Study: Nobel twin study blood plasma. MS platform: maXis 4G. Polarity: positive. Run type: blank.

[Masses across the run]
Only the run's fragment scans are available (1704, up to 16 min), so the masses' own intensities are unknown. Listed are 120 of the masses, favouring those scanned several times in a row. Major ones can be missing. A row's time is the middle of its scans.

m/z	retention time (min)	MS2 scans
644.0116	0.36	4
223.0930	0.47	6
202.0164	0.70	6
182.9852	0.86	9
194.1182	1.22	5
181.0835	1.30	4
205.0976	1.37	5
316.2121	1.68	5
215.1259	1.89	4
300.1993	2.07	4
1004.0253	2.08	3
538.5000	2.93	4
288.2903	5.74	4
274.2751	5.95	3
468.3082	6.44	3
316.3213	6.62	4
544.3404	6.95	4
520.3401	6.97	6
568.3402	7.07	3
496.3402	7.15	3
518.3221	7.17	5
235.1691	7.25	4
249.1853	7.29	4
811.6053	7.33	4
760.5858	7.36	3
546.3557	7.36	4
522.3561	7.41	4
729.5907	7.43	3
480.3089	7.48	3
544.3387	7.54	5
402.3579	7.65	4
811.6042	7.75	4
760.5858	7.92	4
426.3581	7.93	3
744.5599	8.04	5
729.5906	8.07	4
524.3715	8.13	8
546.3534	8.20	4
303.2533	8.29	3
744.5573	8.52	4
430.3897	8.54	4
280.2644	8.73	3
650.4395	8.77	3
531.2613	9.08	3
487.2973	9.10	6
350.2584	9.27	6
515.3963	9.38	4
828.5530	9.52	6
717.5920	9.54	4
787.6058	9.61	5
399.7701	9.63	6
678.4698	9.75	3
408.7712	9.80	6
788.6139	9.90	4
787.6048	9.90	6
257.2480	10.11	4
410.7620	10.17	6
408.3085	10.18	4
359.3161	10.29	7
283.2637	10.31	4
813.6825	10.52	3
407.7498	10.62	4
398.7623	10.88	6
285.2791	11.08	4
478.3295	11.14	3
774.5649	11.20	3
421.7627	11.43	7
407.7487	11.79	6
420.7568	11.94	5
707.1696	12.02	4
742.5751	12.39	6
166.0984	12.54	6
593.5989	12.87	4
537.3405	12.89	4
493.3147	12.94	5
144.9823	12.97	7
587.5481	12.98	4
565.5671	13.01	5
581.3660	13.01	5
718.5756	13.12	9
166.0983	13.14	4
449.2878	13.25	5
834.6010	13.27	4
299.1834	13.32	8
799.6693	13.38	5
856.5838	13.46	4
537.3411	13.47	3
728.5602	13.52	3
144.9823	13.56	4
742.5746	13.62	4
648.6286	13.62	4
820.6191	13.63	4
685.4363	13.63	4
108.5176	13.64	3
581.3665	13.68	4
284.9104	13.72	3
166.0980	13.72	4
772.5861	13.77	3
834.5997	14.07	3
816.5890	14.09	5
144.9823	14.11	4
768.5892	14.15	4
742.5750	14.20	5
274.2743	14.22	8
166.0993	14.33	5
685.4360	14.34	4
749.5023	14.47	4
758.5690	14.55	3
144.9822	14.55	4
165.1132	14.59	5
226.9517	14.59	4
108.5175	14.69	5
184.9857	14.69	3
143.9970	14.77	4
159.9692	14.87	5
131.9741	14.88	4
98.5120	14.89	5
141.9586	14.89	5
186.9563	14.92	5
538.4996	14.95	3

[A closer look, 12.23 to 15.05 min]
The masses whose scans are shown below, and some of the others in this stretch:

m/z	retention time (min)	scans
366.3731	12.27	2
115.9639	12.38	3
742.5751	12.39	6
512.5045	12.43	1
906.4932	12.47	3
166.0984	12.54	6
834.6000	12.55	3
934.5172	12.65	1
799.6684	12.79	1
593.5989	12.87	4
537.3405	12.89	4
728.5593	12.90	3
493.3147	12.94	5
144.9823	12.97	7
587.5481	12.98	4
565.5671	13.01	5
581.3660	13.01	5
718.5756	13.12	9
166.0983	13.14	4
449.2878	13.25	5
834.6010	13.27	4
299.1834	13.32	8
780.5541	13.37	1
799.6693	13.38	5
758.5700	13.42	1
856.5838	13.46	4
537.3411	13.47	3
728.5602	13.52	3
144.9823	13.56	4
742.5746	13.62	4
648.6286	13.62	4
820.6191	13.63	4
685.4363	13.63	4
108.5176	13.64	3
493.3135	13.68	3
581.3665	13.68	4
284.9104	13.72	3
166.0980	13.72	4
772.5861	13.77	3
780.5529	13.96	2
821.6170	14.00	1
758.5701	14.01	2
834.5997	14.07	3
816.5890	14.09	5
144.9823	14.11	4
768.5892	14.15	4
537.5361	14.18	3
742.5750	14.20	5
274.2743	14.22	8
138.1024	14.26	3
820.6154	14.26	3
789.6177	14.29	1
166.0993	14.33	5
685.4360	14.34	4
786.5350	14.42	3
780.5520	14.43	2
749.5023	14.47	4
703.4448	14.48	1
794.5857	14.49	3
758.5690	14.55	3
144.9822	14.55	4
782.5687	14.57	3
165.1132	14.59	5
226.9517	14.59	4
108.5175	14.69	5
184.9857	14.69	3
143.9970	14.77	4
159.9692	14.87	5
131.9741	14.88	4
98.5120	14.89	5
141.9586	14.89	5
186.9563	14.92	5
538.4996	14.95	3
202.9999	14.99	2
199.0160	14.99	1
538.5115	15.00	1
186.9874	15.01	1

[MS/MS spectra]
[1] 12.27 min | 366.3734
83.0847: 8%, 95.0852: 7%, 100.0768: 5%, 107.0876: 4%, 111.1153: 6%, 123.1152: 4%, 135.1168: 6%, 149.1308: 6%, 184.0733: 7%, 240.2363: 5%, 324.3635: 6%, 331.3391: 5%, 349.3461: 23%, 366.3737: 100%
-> Precursor loses NH3 to 349.3461, C2H2O to 324.3635. Small ions: 135.1168 C10H15+, 95.0852 C7H11+.

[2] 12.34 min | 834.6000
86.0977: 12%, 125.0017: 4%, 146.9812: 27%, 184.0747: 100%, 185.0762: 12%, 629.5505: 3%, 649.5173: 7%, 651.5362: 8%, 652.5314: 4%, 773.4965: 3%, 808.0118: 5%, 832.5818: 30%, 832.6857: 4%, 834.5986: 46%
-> Composition C48H85NO8P+; not identified further. A better scan would help confirm this.

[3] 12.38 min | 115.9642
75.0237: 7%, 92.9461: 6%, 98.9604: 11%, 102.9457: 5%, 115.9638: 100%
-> Reads as inorganic or metal-containing ion.

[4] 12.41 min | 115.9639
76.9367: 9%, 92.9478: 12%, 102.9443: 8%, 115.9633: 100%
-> Reads as inorganic or metal-containing ion. A better scan would help confirm this.

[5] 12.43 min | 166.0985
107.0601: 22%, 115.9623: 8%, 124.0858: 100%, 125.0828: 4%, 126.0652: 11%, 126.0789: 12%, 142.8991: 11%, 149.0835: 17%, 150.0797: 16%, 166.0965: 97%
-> Best ion formula, uncertain: C8H12N3O+. A better scan would help confirm this.

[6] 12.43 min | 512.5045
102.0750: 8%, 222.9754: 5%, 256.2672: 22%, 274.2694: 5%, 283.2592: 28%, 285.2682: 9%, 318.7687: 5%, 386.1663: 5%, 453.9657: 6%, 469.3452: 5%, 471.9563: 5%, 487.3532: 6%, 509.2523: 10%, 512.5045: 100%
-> Best ion formula, uncertain: C32H66NO3+.

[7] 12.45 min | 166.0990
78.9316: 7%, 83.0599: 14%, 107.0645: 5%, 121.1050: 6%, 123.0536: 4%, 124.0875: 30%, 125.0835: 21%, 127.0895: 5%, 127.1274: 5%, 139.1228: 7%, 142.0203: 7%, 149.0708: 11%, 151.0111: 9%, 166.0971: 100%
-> Precursor loses C2H2O to 124.0875.

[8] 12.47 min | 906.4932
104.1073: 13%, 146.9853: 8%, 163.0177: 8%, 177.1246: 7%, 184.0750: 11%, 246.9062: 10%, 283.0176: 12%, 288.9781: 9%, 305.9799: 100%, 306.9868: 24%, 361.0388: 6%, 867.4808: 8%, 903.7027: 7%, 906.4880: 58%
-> Small ions: 104.1073 C5H14NO+.

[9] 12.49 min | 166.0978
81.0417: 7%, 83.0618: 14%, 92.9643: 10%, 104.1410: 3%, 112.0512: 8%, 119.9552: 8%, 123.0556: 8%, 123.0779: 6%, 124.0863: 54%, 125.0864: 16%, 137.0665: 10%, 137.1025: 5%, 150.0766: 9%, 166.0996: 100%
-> Precursor loses C2H2O to 124.0863. Small ions: 124.0863 C6H10N3+, 123.0556 C6H7N2O+.

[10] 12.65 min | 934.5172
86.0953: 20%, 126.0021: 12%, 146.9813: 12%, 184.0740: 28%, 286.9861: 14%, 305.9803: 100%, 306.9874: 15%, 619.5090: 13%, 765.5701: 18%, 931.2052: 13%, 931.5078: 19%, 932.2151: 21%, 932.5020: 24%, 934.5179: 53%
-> No confident match or formula.

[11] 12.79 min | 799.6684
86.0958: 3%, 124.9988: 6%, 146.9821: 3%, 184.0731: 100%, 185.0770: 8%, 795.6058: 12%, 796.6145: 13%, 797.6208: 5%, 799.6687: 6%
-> [M+H]+ of SM 41:2;O2, C46H91N2O6P.

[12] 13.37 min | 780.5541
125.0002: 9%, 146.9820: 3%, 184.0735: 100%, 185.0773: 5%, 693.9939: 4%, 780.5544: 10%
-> Composition C42H80NNaO8P+; not identified further. Likely class: Glycerophospholipids. This ion alone may not settle the call.

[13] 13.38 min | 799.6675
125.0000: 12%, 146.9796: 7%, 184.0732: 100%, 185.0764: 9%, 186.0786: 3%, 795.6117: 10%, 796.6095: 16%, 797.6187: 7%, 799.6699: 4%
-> Assigned ions: 184.0732 C5H15NO4P+, 125.0000 C2H6O4P+. [M+H]+ of SM 41:2;O2, C46H91N2O6P.

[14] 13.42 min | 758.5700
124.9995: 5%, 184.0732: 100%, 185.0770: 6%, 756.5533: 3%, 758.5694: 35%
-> Fragments: 184.0732 C5H15NO4P+, 124.9995 C2H6O4P+. Fragments are those of a phosphatidylcholine. Mass fits PC 34:2, C42H80NO8P, as [M+H]+. Sum composition; the individual chains are not resolved.

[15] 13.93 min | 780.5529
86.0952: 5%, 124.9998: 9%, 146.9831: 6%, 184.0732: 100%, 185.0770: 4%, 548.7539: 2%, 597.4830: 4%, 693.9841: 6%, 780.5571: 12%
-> Composition C42H80NNaO8P+; not identified further. This ion alone may not settle the call.

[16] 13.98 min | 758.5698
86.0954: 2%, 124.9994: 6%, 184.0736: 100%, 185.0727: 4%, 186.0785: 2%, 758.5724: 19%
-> Fragments are those of a phosphatidylcholine. Mass fits PC 34:2, C42H80NO8P, as [M+H]+. Only the total of carbons and double bonds is known.

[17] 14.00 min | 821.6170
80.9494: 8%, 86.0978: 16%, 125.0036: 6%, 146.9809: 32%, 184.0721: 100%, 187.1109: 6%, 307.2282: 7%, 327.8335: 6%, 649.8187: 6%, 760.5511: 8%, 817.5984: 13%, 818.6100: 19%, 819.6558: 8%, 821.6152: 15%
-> Best ion formula, uncertain: C47H86N2O7P+.

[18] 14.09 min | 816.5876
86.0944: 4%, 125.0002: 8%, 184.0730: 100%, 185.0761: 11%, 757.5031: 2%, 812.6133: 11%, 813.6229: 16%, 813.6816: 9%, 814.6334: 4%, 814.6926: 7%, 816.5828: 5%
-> ether phosphatidylcholine; PC O-40:8; C48H82NO7P; [M+H]+.

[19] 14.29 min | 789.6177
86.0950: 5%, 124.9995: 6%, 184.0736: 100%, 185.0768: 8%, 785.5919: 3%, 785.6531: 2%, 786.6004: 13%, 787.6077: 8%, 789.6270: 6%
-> A weak lead: PC 36:1, C44H86NO8P, [M+H]+. The selected precursor is its M+1 isotope peak.

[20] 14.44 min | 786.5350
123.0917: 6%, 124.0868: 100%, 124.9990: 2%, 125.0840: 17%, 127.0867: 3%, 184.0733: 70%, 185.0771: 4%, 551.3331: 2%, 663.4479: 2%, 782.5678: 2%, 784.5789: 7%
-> Small ions: 124.0868 C6H10N3+, 123.0917 C7H11N2+.

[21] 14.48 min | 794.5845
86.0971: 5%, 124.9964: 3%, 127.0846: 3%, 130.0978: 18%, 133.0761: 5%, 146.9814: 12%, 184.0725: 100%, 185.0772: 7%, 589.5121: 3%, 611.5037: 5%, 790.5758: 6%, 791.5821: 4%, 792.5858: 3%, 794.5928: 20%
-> Small ions: 133.0761 C8H9N2+, 130.0978 C5H12N3O+.

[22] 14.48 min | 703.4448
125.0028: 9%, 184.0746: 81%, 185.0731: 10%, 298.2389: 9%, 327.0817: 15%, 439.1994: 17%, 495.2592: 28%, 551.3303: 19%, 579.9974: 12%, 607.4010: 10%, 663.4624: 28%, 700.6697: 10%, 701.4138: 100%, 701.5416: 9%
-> Unknown.

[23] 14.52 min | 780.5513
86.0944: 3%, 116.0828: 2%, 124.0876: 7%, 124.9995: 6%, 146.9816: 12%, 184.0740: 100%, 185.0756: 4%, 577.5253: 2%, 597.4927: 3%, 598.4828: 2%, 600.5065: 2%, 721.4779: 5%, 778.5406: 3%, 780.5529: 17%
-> Best ion formula, uncertain: C42H80NNaO8P+. Likely class: Glycerophospholipids.

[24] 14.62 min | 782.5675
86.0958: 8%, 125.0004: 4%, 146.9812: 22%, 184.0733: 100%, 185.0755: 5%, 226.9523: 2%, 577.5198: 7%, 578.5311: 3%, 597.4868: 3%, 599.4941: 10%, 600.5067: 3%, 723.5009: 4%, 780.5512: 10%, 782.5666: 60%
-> Peaks explained: 577.5198 C37H69O4+, 184.0733 C5H15NO4P+, 86.0958 C5H12N+. Best ion formula, uncertain: C44H81NO8P+. Likely class: Glycerophospholipids.

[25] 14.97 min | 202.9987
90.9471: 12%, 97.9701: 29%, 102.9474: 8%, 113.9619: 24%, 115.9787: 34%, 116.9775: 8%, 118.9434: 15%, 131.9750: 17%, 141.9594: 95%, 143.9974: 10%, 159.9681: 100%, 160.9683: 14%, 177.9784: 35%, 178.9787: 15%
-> Reads as inorganic or metal-containing ion.

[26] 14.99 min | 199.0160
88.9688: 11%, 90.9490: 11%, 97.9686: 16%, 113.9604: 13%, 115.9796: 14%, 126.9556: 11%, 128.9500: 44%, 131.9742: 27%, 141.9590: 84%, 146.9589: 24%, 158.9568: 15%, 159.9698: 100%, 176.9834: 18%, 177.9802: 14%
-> Reads as inorganic or metal-containing ion.

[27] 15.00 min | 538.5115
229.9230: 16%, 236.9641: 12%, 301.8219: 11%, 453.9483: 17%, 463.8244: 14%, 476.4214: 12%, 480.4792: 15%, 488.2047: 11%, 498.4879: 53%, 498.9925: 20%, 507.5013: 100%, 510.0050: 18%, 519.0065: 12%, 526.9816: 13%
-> Reads as inorganic or metal-containing ion.

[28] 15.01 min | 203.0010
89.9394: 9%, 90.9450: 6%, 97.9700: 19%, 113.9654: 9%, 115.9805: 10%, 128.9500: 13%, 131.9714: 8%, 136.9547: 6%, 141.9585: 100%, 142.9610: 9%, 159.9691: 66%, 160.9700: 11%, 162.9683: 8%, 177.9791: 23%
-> Reads as inorganic or metal-containing ion.

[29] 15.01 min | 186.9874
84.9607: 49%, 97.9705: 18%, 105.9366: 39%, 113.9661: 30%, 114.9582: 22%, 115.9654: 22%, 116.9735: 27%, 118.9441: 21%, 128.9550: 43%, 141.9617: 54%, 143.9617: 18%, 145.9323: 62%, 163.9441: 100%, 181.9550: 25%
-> Reads as inorganic or metal-containing ion.

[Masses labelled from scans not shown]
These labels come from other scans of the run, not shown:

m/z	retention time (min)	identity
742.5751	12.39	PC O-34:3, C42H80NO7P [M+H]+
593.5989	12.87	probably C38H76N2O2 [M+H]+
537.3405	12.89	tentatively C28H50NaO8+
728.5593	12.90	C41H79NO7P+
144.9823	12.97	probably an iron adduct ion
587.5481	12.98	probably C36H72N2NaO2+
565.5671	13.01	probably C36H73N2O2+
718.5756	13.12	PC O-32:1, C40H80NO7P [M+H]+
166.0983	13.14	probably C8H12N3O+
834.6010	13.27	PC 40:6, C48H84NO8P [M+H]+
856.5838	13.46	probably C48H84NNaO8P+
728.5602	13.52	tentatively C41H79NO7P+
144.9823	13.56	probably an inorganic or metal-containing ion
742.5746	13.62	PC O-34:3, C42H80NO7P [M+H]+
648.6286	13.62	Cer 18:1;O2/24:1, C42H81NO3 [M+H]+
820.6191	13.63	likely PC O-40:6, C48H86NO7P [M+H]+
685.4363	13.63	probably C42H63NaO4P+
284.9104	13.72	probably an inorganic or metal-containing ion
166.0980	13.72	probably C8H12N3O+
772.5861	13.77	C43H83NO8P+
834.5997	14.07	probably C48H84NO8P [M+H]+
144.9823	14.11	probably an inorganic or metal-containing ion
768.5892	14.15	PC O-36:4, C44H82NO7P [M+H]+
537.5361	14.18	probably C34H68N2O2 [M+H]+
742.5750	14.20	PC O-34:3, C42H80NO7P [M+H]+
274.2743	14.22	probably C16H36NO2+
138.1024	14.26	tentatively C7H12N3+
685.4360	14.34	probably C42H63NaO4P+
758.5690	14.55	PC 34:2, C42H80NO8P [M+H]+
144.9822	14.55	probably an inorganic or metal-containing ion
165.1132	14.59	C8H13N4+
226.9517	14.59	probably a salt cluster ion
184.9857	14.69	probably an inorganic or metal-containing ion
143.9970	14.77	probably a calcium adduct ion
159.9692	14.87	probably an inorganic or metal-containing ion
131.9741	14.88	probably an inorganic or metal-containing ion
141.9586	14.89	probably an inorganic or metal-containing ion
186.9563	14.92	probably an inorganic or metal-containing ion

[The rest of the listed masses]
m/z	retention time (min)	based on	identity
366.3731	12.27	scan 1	no label
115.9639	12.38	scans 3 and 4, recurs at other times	probably an inorganic or metal-containing ion (perhaps background, or a peak's tail)
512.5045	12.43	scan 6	tentatively C32H66NO3+
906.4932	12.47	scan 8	no label
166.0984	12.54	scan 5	tentatively C8H12N3O+
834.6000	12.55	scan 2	probably C48H85NO8P+
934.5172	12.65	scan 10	no label
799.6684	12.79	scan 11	SM 41:2;O2, C46H91N2O6P [M+H]+
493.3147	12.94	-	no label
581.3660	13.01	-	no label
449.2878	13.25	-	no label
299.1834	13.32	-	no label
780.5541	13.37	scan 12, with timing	probably [M+Na]+ of the molecule that gives 758.5700 (PC 34:2)
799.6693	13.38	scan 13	SM 41:2;O2, C46H91N2O6P [M+H]+
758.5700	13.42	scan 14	PC 34:2, C42H80NO8P [M+H]+
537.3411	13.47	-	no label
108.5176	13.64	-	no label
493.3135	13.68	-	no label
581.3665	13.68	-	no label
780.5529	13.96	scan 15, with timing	probably [M+Na]+ of the molecule that gives 758.5701 (PC 34:2)
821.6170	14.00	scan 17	tentatively C47H86N2O7P+
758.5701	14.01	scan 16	PC 34:2, C42H80NO8P [M+H]+
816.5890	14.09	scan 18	PC O-40:8, C48H82NO7P [M+H]+
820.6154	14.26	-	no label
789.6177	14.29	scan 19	perhaps an isotope peak of C44H87NO8P+
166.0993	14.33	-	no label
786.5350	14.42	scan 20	no label
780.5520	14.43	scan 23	tentatively C42H80NNaO8P+
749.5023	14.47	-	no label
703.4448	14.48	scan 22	no label
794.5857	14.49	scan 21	no label
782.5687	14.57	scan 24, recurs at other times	tentatively C44H81NO8P+ (perhaps background, or a peak's tail)
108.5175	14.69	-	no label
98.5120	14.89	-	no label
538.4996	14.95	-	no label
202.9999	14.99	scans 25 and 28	probably an inorganic or metal-containing ion
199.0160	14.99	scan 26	probably an inorganic or metal-containing ion
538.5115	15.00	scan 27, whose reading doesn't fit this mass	no label
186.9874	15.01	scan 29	probably an inorganic or metal-containing ion

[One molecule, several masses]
- At 13.42 min, 2 masses probably come from one molecule, PC 34:2 (C42H80NO8P): 758.5700 [M+H]+ and 780.5541 [M+Na]+.
- At 14.01 min, 2 masses probably come from one molecule, PC 34:2 (C42H80NO8P): 758.5701 [M+H]+ and 780.5529 [M+Na]+.